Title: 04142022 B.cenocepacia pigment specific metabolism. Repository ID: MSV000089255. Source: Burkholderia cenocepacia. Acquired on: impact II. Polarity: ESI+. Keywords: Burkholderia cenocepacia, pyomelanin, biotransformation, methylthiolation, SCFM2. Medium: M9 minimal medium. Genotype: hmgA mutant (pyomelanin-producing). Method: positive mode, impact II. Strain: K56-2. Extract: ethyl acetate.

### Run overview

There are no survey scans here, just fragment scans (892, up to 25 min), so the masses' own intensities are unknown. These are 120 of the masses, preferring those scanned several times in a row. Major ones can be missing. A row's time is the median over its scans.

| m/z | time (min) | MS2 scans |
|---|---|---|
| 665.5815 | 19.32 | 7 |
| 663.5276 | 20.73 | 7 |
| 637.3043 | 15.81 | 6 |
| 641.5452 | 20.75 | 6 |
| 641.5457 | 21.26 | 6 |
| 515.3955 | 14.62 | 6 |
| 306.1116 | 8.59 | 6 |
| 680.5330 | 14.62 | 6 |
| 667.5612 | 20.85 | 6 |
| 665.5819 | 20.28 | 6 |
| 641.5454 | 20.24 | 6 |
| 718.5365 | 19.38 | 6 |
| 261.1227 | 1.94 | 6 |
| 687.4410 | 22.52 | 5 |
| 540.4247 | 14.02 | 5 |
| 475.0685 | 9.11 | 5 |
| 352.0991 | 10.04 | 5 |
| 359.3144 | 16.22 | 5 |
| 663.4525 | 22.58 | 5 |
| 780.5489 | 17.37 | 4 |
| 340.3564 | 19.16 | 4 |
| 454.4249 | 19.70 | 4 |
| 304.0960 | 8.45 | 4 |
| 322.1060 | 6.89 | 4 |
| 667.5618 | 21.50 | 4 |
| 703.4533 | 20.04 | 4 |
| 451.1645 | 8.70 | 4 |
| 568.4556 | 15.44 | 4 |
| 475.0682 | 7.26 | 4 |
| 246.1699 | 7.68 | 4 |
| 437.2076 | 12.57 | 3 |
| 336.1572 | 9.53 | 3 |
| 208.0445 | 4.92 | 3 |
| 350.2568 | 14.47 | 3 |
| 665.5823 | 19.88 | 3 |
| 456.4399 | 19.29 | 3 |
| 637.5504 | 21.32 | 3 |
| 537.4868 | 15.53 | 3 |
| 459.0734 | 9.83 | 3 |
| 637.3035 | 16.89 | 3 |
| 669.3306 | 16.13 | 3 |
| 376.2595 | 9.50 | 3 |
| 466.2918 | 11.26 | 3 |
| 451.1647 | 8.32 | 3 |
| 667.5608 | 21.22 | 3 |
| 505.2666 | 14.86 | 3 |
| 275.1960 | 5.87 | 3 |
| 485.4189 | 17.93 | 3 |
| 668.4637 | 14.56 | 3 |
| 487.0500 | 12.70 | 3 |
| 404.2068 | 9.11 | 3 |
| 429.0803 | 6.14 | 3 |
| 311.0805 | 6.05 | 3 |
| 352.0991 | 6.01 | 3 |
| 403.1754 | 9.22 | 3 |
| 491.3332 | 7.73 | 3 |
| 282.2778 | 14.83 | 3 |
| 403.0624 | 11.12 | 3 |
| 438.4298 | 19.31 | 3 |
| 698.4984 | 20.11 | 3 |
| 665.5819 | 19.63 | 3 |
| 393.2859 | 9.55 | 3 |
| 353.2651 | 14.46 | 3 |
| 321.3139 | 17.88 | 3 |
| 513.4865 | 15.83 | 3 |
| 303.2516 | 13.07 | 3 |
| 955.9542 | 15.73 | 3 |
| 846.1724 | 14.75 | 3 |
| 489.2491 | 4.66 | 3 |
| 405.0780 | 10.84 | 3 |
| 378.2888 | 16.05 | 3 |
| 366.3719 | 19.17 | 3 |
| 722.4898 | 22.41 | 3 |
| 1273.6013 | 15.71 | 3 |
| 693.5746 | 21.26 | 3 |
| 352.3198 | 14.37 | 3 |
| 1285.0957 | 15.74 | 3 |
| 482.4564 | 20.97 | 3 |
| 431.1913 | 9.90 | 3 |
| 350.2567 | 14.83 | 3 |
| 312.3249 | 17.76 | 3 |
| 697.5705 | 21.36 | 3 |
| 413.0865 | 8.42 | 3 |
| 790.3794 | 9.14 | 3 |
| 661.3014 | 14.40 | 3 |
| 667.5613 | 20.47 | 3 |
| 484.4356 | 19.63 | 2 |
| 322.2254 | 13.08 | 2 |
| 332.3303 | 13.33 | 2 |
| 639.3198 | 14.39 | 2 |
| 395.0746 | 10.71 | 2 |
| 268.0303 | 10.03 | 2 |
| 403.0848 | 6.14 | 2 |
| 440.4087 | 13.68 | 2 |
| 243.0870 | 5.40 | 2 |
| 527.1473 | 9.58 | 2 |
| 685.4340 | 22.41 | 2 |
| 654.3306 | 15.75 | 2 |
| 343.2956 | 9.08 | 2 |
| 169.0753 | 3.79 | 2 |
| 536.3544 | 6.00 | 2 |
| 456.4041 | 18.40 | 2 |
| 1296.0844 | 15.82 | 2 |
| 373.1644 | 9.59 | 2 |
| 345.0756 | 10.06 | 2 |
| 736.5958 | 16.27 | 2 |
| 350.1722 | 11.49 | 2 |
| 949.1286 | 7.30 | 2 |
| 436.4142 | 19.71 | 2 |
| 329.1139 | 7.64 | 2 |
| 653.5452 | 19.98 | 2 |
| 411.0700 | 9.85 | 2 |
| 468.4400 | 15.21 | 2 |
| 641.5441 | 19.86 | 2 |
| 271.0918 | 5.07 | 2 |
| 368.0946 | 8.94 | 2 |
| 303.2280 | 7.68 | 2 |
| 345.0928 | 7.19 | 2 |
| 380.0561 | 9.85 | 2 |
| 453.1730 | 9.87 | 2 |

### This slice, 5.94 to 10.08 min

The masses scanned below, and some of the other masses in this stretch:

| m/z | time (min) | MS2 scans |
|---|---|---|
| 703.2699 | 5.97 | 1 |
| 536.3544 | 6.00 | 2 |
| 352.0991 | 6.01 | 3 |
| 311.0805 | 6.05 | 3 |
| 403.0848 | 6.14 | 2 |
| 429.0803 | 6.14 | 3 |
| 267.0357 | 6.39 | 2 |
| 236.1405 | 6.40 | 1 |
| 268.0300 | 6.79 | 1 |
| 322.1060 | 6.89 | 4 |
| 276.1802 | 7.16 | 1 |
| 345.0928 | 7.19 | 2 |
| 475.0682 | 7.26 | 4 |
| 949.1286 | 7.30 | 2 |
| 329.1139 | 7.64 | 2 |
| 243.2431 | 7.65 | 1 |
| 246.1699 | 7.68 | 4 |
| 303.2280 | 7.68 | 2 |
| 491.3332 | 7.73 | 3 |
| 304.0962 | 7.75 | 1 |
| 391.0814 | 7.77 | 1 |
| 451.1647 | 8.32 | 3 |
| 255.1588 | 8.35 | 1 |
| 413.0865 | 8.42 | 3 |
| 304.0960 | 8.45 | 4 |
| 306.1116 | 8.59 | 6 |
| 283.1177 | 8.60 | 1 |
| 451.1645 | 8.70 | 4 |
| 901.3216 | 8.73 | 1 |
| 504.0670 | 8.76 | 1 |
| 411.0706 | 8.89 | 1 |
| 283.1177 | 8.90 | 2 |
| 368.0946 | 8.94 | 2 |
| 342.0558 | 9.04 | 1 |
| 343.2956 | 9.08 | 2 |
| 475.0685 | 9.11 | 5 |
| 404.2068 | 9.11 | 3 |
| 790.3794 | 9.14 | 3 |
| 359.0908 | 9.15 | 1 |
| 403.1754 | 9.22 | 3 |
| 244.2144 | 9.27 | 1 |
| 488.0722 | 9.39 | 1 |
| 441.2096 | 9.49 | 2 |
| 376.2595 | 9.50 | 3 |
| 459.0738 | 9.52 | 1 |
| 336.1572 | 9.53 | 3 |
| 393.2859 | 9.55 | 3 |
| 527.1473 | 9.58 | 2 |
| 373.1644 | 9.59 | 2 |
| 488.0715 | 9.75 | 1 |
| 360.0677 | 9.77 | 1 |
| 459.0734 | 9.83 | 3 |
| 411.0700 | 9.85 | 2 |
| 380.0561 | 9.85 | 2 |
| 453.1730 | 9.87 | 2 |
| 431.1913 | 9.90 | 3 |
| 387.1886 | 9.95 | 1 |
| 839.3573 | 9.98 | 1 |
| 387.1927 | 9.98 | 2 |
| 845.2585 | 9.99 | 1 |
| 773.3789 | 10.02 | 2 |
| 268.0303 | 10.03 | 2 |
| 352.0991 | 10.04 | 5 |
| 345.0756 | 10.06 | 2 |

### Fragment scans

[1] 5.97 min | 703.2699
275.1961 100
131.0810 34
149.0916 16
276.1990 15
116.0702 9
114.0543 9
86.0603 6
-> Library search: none. Formula: undetermined. Fragments with one fitting formula: 149.0916 C5H13N2O3+, 131.0810 C5H11N2O2+, 116.0702 C5H10NO2+, 114.0543 C5H8NO2+, 86.0603 C4H8NO+.

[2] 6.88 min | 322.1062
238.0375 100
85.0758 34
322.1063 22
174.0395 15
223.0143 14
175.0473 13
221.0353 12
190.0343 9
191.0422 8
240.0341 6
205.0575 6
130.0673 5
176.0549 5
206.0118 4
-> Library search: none. Candidate ion formulas, none certain: C11H20N3O6S+ 0.12. Fragments with one fitting formula: 85.0758 C4H9N2+.

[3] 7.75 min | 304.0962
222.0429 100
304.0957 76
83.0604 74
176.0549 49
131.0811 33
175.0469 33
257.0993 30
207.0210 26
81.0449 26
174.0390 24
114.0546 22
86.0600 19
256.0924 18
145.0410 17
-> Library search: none. Formula: undetermined. Precursor loses CH4S to 256.0924. Fragments with one fitting formula: 131.0811 C5H11N2O2+, 114.0546 C5H8NO2+, 86.0600 C4H8NO+, 83.0604 C4H7N2+, 81.0449 C4H5N2+.

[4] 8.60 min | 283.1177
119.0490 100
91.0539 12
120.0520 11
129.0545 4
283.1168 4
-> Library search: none. Candidate ion formulas, none certain: C14H19O6+ 0.39. Fragments with one fitting formula: 91.0539 C7H7+.

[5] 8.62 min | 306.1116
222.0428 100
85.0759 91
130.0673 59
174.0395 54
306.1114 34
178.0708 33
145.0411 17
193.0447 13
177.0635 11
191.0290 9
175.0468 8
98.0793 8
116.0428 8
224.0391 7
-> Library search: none. Formula: undetermined. Fragments with one fitting formula: 85.0759 C4H9N2+.

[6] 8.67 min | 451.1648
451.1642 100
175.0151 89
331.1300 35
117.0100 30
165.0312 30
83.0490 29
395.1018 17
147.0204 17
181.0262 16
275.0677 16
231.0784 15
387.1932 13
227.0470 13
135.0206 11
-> Tentative composition C19H33O8P2+. Estimated probability 0.61.

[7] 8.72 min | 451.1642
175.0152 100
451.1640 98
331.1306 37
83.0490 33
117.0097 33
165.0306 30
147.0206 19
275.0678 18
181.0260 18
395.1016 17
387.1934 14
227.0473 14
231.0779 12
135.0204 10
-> Tentative composition C19H33O8P2+. Estimated probability 0.61.

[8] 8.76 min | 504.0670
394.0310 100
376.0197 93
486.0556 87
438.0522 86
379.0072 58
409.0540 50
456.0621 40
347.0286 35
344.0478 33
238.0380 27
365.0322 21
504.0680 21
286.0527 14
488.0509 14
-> C23H12F2N7O3S+ fits the precursor's mass; [M+H]+ of C23H11F2N7O3S. Structure not assigned.

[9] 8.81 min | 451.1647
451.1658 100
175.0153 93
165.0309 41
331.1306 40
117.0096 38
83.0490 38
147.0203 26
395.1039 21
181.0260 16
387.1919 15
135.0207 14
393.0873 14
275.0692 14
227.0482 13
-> Tentative composition C19H33O8P2+. Estimated probability 0.61.

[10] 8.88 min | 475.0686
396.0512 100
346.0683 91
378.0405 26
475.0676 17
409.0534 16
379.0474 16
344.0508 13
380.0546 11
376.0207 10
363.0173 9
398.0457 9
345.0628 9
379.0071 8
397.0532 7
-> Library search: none. Candidate ion formulas, none certain: C22H19O10S+ 0.34.

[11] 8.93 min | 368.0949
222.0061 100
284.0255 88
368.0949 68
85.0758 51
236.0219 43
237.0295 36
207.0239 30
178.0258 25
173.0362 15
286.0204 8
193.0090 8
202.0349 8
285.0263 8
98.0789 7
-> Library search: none. Candidate ion formulas, none certain: C10H19N5O8P+ 0.08. Fragments with one fitting formula: 85.0758 C4H9N2+.

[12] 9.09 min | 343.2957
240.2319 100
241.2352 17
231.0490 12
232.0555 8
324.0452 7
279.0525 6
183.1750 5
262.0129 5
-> Composition C19H39N2O3+; not identified further. Estimated probability 0.97. Class: Carboxylic acids and derivatives. A better scan would help confirm this.

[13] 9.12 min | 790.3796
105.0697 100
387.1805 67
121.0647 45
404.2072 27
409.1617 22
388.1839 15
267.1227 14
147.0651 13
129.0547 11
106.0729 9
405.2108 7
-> Tentative composition C44H56NO12+. This ion alone may not settle the call. Estimated probability 0.73.

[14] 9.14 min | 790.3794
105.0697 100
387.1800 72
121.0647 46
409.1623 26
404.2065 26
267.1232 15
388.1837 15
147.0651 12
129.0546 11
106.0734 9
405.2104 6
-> Tentative composition C44H56NO12+. This ion alone may not settle the call. Estimated probability 0.75.

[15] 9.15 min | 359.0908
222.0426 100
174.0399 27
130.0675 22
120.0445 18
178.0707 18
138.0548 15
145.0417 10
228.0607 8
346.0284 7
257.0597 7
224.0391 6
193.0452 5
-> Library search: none. Candidate ion formulas, none certain: C14H19N2O7S+ 0.24. Fragments with one fitting formula: 138.0548 C7H8NO2+.

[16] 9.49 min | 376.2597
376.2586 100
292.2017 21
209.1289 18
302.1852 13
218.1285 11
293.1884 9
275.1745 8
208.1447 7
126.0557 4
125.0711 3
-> Fragment formulas: 292.2017 C16H26N3O2+, 209.1289 C11H17N2O2+. [M+H]+ of C21H33N3O3, probably CC(C)(C)C(=O)Nc1cc(NC(=O)C(C)(C)C)cc(NC(=O)C(C)(C)C)c1. Estimated probability 0.70. Class: Benzene and substituted derivatives.
Candidates for C21H33N3O3 [M+H]+, with the chance of each:
CC(C)(C)C(=O)Nc1cc(NC(=O)C(C)(C)C)cc(NC(=O)C(C)(C)C)c1, p=70%
not listed, p=30%

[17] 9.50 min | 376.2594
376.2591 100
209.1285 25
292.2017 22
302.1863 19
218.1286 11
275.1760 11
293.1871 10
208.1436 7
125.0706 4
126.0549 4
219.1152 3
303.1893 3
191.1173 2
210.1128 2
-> [M+H]+ of C21H33N3O3, probably CC(C)(C)C(=O)Nc1cc(NC(=O)C(C)(C)C)cc(NC(=O)C(C)(C)C)c1. Estimated probability 0.71. Class: Benzene and substituted derivatives.
Candidates for C21H33N3O3 [M+H]+, with the chance of each:
CC(C)(C)C(=O)Nc1cc(NC(=O)C(C)(C)C)cc(NC(=O)C(C)(C)C)c1, p=71%
not listed, p=29%

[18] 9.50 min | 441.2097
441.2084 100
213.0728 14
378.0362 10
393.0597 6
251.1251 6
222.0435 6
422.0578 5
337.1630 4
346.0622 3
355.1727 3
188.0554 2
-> Likely formula C20H34O9 ([M+Na]+, ion C20H34NaO9+). A better scan would help confirm this. Estimated probability 0.86.

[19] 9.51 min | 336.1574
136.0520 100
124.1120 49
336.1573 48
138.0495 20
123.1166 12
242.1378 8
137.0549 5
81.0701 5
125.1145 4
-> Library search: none. Candidate ion formulas, none certain: C13H26N3O5S+ 0.13. Fragments with one fitting formula: 124.1120 C8H14N+, 123.1166 C9H15+.

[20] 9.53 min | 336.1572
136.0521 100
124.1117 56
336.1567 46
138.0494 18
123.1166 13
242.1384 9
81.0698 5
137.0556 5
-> Tentative composition C15H27ClNO5+. Estimated probability 0.50.
Candidates for C15H26ClNO5 [M+H]+, with the chance of each:
CC1(C)CC(OC(=O)CCC(=O)O)CC(C)(C)N1OCCCl (in silico), p=15%
not listed, p=85%

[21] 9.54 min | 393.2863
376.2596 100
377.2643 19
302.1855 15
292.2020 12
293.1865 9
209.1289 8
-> Appears at about the same time as scan 16, and the two masses fit one molecule, C21H33N3O3, as [M+H]+ there and [M+NH4]+ here. [M+NH4]+ of C21H33N3O3; best candidate, uncertain: CC(C)(C)C(=O)Nc1cc(NC(=O)C(C)(C)C)cc(NC(=O)C(C)(C)C)c1. Estimated probability 0.67. Class: Benzene and substituted derivatives.
Candidates for C21H33N3O3 [M+NH4]+, with the chance of each:
CC(C)(C)C(=O)Nc1cc(NC(=O)C(C)(C)C)cc(NC(=O)C(C)(C)C)c1, p=67%
N-[3,5-bis(2-methylbutanoylamino)phenyl]-2-methylbutanamide, CCC(C)C(=O)Nc1cc(NC(=O)C(C)CC)cc(NC(=O)C(C)CC)c1, p=5%
not listed, p=28%

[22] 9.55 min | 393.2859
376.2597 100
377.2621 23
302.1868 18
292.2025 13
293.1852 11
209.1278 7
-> Comes out with scan 16, and together they fit one molecule, C21H33N3O3, as [M+H]+ there and [M+NH4]+ here. [M+NH4]+ of C21H33N3O3; best candidate, uncertain: CC(C)(C)C(=O)Nc1cc(NC(=O)C(C)(C)C)cc(NC(=O)C(C)(C)C)c1. Estimated probability 0.67. Class: Benzene and substituted derivatives.
Candidates for C21H33N3O3 [M+NH4]+, with the chance of each:
CC(C)(C)C(=O)Nc1cc(NC(=O)C(C)(C)C)cc(NC(=O)C(C)(C)C)c1, p=67%
N-[3,5-bis(2-methylbutanoylamino)phenyl]-2-methylbutanamide, CCC(C)C(=O)Nc1cc(NC(=O)C(C)CC)cc(NC(=O)C(C)CC)c1, p=5%
not listed, p=28%

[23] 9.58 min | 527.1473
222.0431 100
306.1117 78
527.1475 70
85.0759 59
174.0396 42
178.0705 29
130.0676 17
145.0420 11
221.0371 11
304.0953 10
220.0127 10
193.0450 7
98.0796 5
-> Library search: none. Candidate ion formulas, none certain: C26H27N2O8S+ 0.10. Fragments with one fitting formula: 85.0759 C4H9N2+.

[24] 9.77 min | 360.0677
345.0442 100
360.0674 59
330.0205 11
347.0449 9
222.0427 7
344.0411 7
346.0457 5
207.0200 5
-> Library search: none. Candidate ion formulas, none certain: C13H18N3O5S2+ 0.23.

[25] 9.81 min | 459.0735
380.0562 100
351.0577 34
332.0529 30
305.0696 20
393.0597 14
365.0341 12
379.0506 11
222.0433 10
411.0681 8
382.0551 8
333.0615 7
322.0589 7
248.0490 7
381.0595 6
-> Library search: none. Candidate ion formulas, none certain: C14H23N2O11S2+ 0.14.

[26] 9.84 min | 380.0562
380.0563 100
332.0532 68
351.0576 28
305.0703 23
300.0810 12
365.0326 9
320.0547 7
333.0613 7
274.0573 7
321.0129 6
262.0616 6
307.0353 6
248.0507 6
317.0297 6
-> Likely metal adduct ion. Estimated probability 0.52.

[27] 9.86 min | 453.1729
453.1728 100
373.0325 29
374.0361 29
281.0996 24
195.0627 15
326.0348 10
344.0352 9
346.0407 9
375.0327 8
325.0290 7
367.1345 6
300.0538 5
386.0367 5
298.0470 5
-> Likely formula C20H30O10 ([M+Na]+, ion C20H30NaO10+).

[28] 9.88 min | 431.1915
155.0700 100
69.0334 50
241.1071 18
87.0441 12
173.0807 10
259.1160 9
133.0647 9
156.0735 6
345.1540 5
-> Comes out with scan 27, and together they fit one molecule, C20H30O10, as [M+Na]+ there and [M+H]+ here. Fragment formulas: 155.0700 C8H11O3+, 69.0334 C4H5O+. [M+H]+ of C20H30O10; best candidate, uncertain: CC1CC(=O)OC(C)CC(=O)OC(C)CC(=O)OC(C)CC(=O)OC(C)CC(=O)O1. Estimated probability 0.56. Class: Carboxylic acids and derivatives.
Candidates for C20H30O10 [M+H]+, with the chance of each:
CC1CC(=O)OC(C)CC(=O)OC(C)CC(=O)OC(C)CC(=O)OC(C)CC(=O)O1, p=56%
not listed, p=44%

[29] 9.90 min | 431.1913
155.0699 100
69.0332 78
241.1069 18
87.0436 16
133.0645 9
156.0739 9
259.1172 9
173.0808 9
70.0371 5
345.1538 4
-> Appears at about the same time as scan 27, and together they fit one molecule, C20H30O10, as [M+Na]+ there and [M+H]+ here. [M+H]+ of C20H30O10; best candidate, uncertain: CC1CC(=O)OC(C)CC(=O)OC(C)CC(=O)OC(C)CC(=O)OC(C)CC(=O)O1. Estimated probability 0.56. Class: Carboxylic acids and derivatives.
Candidates for C20H30O10 [M+H]+, with the chance of each:
CC1CC(=O)OC(C)CC(=O)OC(C)CC(=O)OC(C)CC(=O)OC(C)CC(=O)O1, p=56%
not listed, p=44%

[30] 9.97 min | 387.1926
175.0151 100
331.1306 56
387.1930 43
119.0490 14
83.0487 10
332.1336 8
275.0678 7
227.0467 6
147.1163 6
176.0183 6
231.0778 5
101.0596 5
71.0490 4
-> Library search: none. Formula: undetermined. Precursor loses C4H8 to 331.1306. Fragments with one fitting formula: 147.1163 C11H15+.

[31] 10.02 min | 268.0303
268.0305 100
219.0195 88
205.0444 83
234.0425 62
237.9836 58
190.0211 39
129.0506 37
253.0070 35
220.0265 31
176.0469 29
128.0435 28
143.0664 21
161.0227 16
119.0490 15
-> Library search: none. Formula: undetermined. Precursor loses H2S to 234.0425, CH4S to 220.0265.

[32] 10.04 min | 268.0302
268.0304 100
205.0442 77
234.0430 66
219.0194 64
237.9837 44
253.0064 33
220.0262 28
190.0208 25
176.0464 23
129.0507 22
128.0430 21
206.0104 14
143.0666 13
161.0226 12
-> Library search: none. Formula: undetermined. Precursor loses H2S to 234.0430, CH4S to 220.0262.

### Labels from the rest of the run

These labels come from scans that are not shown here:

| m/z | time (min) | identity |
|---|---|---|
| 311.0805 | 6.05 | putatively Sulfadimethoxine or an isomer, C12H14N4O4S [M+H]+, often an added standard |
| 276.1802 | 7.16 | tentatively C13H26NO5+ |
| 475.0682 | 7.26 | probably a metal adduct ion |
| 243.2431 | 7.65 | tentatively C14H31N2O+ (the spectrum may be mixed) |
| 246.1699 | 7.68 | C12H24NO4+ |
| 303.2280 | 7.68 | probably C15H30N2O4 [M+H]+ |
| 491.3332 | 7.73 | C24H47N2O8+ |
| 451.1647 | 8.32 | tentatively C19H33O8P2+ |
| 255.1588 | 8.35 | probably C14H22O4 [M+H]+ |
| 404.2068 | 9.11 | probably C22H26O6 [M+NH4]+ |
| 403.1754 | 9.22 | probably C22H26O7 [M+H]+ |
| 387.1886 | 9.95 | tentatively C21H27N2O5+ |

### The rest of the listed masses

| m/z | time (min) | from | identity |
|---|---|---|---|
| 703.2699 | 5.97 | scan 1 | unknown |
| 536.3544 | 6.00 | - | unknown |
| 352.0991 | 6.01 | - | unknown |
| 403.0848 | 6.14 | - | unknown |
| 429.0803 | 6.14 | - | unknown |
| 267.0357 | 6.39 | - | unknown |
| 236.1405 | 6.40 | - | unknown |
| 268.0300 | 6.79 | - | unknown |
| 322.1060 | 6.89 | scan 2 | unknown |
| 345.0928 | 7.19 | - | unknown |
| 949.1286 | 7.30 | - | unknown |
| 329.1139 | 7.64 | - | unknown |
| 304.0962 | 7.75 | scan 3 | unknown |
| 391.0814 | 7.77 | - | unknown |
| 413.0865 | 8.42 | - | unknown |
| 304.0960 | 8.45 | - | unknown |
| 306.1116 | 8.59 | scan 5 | unknown |
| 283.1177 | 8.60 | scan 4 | unknown |
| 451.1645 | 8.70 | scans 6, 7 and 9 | tentatively C19H33O8P2+ |
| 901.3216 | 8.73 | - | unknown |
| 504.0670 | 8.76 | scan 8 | probably C23H11F2N7O3S [M+H]+ |
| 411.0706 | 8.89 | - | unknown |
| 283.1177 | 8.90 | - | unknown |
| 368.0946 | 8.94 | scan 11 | unknown |
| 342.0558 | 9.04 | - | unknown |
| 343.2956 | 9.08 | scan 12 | probably C19H39N2O3+ |
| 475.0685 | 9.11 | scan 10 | unknown |
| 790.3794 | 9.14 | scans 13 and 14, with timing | probably [2M+NH4]+ of the molecule that gives 404.2068 (C22H26O6) |
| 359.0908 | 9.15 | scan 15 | unknown |
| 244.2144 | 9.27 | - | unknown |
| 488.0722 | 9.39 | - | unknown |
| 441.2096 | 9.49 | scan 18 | probably C20H34O9 [M+Na]+ |
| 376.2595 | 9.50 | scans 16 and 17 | likely CC(C)(C)C(=O)Nc1cc(NC(=O)C(C)(C)C)cc(NC(=O)C(C)(C)C)c1, C21H33N3O3 [M+H]+, usually a lab contaminant |
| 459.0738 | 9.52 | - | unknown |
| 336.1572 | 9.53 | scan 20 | tentatively C15H27ClNO5+ |
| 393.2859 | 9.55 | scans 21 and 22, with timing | probably [M+NH4]+ of the molecule that gives 376.2595 (C21H33N3O3), usually a lab contaminant |
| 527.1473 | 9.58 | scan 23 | unknown |
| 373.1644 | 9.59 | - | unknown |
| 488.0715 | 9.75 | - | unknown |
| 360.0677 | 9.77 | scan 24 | unknown |
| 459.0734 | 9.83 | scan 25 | unknown |
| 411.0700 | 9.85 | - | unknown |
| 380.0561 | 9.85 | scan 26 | probably a metal adduct ion |
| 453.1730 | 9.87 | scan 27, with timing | probably [M+Na]+ of the molecule that gives 431.1913 (C20H30O10), usually a lab contaminant |
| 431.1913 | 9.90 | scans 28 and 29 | tentatively CC1CC(=O)OC(C)CC(=O)OC(C)CC(=O)OC(C)CC(=O)OC(C)CC(=O)O1, C20H30O10 [M+H]+, usually a lab contaminant |
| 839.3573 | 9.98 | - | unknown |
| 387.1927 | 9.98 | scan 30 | unknown |
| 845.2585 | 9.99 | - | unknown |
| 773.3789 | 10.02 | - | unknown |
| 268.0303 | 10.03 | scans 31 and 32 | unknown |
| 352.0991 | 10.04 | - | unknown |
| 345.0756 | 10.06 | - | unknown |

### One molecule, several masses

- At 9.11 min, 2 masses probably come from one molecule, C22H26O6: 404.2068 [M+NH4]+ and 790.3794 [2M+NH4]+.
- At 9.50 min, 2 masses probably come from one molecule, likely CC(C)(C)C(=O)Nc1cc(NC(=O)C(C)(C)C)cc(NC(=O)C(C)(C)C)c1 (C21H33N3O3), usually a lab contaminant: 376.2595 [M+H]+ and 393.2859 [M+NH4]+.
- At 9.90 min, 2 masses probably come from one molecule, tentatively CC1CC(=O)OC(C)CC(=O)OC(C)CC(=O)OC(C)CC(=O)OC(C)CC(=O)O1 (C20H30O10), usually a lab contaminant: 431.1913 [M+H]+ and 453.1730 [M+Na]+.